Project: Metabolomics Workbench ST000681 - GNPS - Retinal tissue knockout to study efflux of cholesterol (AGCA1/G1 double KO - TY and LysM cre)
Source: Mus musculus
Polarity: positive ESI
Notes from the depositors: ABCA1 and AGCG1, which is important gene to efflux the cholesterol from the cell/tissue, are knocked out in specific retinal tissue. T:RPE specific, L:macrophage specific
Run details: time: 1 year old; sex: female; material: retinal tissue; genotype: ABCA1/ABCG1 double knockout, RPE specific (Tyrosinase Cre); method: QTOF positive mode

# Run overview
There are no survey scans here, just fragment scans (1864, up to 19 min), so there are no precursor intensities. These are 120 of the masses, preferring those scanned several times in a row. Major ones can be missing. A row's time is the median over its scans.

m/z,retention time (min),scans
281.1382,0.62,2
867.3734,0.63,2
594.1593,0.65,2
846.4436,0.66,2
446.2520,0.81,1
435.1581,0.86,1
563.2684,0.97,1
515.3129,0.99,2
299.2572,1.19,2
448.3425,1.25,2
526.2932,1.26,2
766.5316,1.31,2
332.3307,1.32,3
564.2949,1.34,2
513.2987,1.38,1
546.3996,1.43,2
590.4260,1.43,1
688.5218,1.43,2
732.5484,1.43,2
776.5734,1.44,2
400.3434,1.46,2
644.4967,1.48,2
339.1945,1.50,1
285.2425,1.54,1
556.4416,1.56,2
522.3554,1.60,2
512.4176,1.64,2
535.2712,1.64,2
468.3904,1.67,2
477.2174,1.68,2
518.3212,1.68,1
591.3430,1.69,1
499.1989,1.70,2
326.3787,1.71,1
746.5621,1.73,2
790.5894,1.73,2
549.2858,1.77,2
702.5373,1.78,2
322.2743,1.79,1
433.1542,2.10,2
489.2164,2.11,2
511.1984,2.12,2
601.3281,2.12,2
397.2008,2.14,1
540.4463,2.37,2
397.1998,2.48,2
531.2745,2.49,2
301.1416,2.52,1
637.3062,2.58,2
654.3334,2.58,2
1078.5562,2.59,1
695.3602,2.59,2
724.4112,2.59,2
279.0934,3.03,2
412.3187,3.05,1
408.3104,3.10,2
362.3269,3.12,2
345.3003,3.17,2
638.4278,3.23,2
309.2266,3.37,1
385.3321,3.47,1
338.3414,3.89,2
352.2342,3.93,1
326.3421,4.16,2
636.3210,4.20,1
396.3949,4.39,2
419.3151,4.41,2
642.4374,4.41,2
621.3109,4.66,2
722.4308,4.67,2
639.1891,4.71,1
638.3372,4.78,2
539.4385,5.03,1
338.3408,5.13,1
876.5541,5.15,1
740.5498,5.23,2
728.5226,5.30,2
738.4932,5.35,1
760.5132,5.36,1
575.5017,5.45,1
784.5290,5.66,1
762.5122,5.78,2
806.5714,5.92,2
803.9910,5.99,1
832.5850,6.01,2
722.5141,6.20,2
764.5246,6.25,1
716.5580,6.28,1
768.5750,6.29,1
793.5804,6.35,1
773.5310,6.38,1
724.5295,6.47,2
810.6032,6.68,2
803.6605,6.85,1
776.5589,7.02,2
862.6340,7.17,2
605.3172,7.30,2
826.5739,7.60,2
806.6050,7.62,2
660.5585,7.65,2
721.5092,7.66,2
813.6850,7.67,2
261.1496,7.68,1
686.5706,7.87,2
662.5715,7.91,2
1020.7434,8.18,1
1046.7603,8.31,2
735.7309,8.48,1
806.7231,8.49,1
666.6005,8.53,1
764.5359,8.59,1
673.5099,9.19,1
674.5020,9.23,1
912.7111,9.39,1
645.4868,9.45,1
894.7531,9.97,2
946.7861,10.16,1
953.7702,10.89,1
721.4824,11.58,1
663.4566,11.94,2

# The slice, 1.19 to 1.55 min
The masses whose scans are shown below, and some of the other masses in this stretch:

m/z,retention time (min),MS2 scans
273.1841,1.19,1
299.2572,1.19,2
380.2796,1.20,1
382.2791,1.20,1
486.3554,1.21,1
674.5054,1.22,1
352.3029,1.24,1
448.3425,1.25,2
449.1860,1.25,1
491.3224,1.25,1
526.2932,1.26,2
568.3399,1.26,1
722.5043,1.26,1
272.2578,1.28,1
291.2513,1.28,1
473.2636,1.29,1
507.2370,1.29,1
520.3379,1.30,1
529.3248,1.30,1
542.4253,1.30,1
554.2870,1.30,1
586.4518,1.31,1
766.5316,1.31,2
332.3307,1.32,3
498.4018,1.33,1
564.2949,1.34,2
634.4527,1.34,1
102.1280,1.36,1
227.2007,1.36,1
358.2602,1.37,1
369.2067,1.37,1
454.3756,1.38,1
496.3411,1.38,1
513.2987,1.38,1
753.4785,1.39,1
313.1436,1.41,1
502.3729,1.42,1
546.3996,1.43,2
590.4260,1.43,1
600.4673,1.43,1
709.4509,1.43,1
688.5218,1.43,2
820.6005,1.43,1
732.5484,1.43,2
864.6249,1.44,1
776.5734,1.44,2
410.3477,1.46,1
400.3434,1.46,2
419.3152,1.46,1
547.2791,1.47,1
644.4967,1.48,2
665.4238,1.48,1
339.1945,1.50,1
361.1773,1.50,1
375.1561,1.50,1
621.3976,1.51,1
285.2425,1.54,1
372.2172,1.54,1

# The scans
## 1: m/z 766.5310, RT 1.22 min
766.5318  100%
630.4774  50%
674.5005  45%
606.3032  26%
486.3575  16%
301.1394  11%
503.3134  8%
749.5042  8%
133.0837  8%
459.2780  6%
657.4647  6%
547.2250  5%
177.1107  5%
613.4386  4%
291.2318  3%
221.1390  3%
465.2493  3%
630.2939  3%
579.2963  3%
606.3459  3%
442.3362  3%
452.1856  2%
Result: Ion formula probably C39H76NO13+. A better scan would help confirm this.

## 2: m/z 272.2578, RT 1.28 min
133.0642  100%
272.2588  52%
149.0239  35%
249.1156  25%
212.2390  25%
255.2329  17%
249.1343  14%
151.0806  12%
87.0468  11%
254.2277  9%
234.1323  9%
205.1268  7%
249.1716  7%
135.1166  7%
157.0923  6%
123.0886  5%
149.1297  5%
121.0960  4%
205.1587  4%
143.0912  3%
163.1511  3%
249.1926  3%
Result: The ion is C16H34NO2+. A better scan would help confirm this.

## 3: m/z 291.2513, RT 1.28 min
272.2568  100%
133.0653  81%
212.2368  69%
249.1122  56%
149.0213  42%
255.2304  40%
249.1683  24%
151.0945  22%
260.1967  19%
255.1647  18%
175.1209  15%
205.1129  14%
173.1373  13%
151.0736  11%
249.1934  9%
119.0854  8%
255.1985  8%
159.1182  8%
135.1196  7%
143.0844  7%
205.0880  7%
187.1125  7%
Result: Mass differences fit 2 H2O to 255.2304.

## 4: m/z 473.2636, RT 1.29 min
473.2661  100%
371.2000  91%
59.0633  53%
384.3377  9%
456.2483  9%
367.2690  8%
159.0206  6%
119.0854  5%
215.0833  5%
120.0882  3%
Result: Ion formula probably C22H43NaO7P+. This ion alone may not settle the call.

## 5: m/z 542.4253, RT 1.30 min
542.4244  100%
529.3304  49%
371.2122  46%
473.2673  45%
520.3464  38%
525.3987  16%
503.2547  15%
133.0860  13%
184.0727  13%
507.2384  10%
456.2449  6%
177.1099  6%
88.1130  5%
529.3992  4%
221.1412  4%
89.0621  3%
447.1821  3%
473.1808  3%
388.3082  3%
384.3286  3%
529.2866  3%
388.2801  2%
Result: Mass differences fit NH3 to 525.3987. Fragments with one fitting formula: 133.0860 C6H13O3+. Possible markers: 133.0860 (polyethylene glycol unit).

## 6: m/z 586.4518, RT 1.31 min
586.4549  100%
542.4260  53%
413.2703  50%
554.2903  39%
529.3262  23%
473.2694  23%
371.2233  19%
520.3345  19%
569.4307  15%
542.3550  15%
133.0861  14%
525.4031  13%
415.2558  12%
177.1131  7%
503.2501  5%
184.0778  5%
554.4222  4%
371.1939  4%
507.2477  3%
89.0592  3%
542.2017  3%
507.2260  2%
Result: Fragments with one fitting formula: 133.0861 C6H13O3+, 89.0592 C4H9O2+. Possible markers: 133.0861 (polyethylene glycol unit).

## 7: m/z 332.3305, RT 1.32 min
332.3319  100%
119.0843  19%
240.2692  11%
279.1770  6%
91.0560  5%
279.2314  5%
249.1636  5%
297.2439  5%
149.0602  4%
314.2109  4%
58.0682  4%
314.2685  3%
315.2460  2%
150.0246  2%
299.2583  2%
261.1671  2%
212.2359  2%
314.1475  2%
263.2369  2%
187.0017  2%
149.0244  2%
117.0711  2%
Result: Ion formula probably C23H42N+. A better scan would help confirm this.

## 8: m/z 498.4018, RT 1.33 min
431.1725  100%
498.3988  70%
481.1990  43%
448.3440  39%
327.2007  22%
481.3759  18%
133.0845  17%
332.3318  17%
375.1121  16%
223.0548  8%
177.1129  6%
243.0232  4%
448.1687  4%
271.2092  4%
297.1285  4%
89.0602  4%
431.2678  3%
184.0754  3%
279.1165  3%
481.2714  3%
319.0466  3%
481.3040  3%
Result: Ion formula probably C25H56NO8+. This spectrum alone may not be enough to confirm it. Some main peaks are unassigned, so the spectrum may be mixed.

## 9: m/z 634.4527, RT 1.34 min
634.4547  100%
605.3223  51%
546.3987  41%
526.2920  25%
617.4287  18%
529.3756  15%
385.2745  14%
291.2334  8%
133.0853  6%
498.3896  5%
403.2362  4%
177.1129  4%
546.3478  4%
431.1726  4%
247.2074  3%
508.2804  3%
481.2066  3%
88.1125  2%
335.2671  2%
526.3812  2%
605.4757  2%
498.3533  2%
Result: Ion formula probably C33H64NO10+.

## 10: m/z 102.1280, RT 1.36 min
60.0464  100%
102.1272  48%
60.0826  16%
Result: Ion formula probably C6H16N+. Some main peaks are unassigned, so the spectrum may be mixed.

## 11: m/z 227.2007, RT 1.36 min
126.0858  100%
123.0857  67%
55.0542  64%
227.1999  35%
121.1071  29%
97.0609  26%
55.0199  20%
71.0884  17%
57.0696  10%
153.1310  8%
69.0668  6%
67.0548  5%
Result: Ion C14H27O2+, likely [M+H]+ of C14H26O2; structure open. Some main peaks are unassigned, so the spectrum may be mixed.

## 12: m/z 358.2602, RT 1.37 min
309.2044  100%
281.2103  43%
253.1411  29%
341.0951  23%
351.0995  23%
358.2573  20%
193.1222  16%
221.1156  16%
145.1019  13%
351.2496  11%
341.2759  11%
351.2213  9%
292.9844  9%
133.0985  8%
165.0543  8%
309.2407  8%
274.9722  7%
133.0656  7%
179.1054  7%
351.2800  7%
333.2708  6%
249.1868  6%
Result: Ion formula probably C19H36NO5+.
Assigned peaks:
- 358.2573 C19H36NO5+ precursor
- 309.2044 C18H29O4+
- 281.2103 C17H29O3+
- 193.1222 C12H17O2+
- 165.0543 C9H9O3+
- 145.1019 C11H13+
- 133.0656 C9H9O+

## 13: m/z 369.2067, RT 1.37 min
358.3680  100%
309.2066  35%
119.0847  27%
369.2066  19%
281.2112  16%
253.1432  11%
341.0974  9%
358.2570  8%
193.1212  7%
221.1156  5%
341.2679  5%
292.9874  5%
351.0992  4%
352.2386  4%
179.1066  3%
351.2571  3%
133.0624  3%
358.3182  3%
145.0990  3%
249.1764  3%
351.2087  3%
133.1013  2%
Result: Ion formula probably C23H29O4+. A better scan would help confirm this.

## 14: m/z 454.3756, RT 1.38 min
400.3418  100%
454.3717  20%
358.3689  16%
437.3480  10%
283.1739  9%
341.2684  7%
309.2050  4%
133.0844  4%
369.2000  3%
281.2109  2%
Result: Ion formula probably C23H52NO7+.
Assigned peaks:
- 454.3717 C23H52NO7+ precursor
- 437.3480 C23H49O7+
- 400.3418 C23H46NO4+
- 358.3689 C22H48NO2+
- 341.2684 C20H37O4+
- 283.1739 C12H27O7+

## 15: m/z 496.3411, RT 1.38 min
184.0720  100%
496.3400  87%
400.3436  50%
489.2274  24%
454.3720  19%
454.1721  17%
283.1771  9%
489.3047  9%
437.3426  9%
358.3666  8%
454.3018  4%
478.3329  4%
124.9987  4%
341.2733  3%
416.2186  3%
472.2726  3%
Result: The ion is C24H51NO7P+. Likely class: Glycerophospholipids. A better scan would help confirm this.
Assigned peaks:
- 496.3400 C24H51NO7P+ precursor
- 400.3436 C23H46NO4+
- 358.3666 C22H48NO2+
- 124.9987 C2H6O4P+

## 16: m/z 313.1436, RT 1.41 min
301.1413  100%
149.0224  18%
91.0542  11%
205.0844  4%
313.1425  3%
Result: Ion formula probably C19H21O4+. A better scan would help confirm this.

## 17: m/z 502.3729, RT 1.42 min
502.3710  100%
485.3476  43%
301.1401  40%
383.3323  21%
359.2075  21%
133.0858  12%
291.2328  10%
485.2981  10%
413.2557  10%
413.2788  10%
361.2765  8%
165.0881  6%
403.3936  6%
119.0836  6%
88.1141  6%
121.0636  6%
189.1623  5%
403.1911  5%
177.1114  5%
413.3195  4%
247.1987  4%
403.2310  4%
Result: Ion formula probably C27H52NO7+. A better scan would help confirm this.

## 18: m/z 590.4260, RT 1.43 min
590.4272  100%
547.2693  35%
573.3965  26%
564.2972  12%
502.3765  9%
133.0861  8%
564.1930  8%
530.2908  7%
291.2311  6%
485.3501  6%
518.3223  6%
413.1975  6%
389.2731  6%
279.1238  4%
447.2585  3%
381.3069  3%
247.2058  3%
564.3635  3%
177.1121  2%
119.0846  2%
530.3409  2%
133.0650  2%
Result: Ion formula probably C31H60NO9+. A better scan would help confirm this.

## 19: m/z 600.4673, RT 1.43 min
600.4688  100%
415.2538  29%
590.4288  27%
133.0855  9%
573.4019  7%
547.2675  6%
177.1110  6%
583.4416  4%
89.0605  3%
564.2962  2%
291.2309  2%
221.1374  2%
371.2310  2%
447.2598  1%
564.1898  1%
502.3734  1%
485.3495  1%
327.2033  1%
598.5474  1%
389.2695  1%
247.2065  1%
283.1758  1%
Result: [M+NH4]+ of C30H62O10; a weak lead is Polidocanol, CCCCCCCCCCCCOCCOCCOCCOCCOCCOCCOCCOCCOCCO or something close to it. Likely class: Organooxygen compounds.
Assigned peaks:
- 600.4688 C30H66NO10+ precursor
- 583.4416 C30H63O10+
- 502.3734 C27H52NO7+
- 415.2538 C18H39O10+
- 291.2309 C19H31O2+
- 221.1374 C10H21O5+
- 177.1110 C8H17O4+
- 133.0855 C6H13O3+
- 89.0605 C4H9O2+

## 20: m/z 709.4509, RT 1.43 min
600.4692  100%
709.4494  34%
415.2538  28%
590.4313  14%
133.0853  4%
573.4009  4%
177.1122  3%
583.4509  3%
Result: Ion formula probably C34H70KO12+. This ion alone may not settle the call.

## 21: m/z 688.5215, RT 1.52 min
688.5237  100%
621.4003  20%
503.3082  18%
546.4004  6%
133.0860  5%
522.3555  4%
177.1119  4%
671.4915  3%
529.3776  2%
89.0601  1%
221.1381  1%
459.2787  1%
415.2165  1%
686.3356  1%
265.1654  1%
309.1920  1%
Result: Ion formula probably C34H74NO12+.

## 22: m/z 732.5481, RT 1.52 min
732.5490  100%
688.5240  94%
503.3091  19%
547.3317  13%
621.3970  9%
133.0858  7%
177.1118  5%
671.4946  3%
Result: Ion formula probably C36H78NO13+. A better scan would help confirm this.

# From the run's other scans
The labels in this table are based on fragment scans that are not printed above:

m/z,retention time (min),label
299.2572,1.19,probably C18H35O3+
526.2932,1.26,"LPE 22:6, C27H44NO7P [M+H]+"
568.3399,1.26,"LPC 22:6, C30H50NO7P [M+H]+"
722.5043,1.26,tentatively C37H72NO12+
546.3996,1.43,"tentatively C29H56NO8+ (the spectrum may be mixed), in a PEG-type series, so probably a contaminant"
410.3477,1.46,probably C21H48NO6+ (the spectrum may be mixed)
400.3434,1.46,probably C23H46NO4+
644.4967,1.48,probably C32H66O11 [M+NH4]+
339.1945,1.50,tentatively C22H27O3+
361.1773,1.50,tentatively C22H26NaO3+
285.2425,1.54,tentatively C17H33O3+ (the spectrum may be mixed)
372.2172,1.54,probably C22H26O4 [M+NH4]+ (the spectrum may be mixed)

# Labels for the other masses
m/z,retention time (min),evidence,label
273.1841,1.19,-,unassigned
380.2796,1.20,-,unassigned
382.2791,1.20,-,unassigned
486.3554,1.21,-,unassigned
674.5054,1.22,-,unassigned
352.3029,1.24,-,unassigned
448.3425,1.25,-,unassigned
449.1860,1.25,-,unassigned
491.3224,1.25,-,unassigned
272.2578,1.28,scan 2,probably C16H34NO2+
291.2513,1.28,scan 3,unassigned
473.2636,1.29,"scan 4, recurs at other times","tentatively C22H43NaO7P+ (perhaps background, or a peak's tail)"
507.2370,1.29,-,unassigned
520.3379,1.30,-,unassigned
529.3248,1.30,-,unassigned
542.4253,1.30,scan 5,unassigned
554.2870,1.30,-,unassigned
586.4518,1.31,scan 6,unassigned
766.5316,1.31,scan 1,tentatively C39H76NO13+
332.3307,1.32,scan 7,tentatively C23H42N+
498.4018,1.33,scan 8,tentatively C25H56NO8+ (the spectrum may be mixed)
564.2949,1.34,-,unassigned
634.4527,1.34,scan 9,"tentatively C33H64NO10+, in a PEG-type series, so probably a contaminant"
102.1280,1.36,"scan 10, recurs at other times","tentatively C6H16N+ (the spectrum may be mixed) (perhaps background, or a peak's tail)"
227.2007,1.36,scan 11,probably C14H26O2 [M+H]+ (the spectrum may be mixed)
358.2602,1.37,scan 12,tentatively C19H36NO5+
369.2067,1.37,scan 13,tentatively C23H29O4+
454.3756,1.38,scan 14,tentatively C23H52NO7+
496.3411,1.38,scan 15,probably C24H51NO7P+
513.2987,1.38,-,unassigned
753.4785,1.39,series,"likely an ethoxylated polymer, in a series with steps of C2H4O"
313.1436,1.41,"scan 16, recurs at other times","tentatively C19H21O4+ (perhaps background, or a peak's tail)"
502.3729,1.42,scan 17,"tentatively C27H52NO7+, in a PEG-type series, so probably a contaminant"
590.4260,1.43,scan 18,"tentatively C31H60NO9+, in a PEG-type series, so probably a contaminant"
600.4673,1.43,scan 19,"tentatively Polidocanol or an isomer, C30H62O10 [M+NH4]+, usually a lab contaminant"
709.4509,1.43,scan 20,"tentatively C34H70KO12+, in a PEG-type series, so probably a contaminant"
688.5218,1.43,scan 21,tentatively C34H74NO12+
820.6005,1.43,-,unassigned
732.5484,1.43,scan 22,tentatively C36H78NO13+
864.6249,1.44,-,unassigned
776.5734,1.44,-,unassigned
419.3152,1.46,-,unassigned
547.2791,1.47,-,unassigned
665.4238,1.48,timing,probably [M+K]+ of the molecule that gives 644.4967 (C32H66O11)
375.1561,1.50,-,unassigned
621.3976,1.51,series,"likely an ethoxylated polymer, in a series with steps of C2H4O"

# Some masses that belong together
- At 1.48 min, 2 masses probably come from one molecule, C32H66O11: 644.4967 [M+NH4]+ and 665.4238 [M+K]+.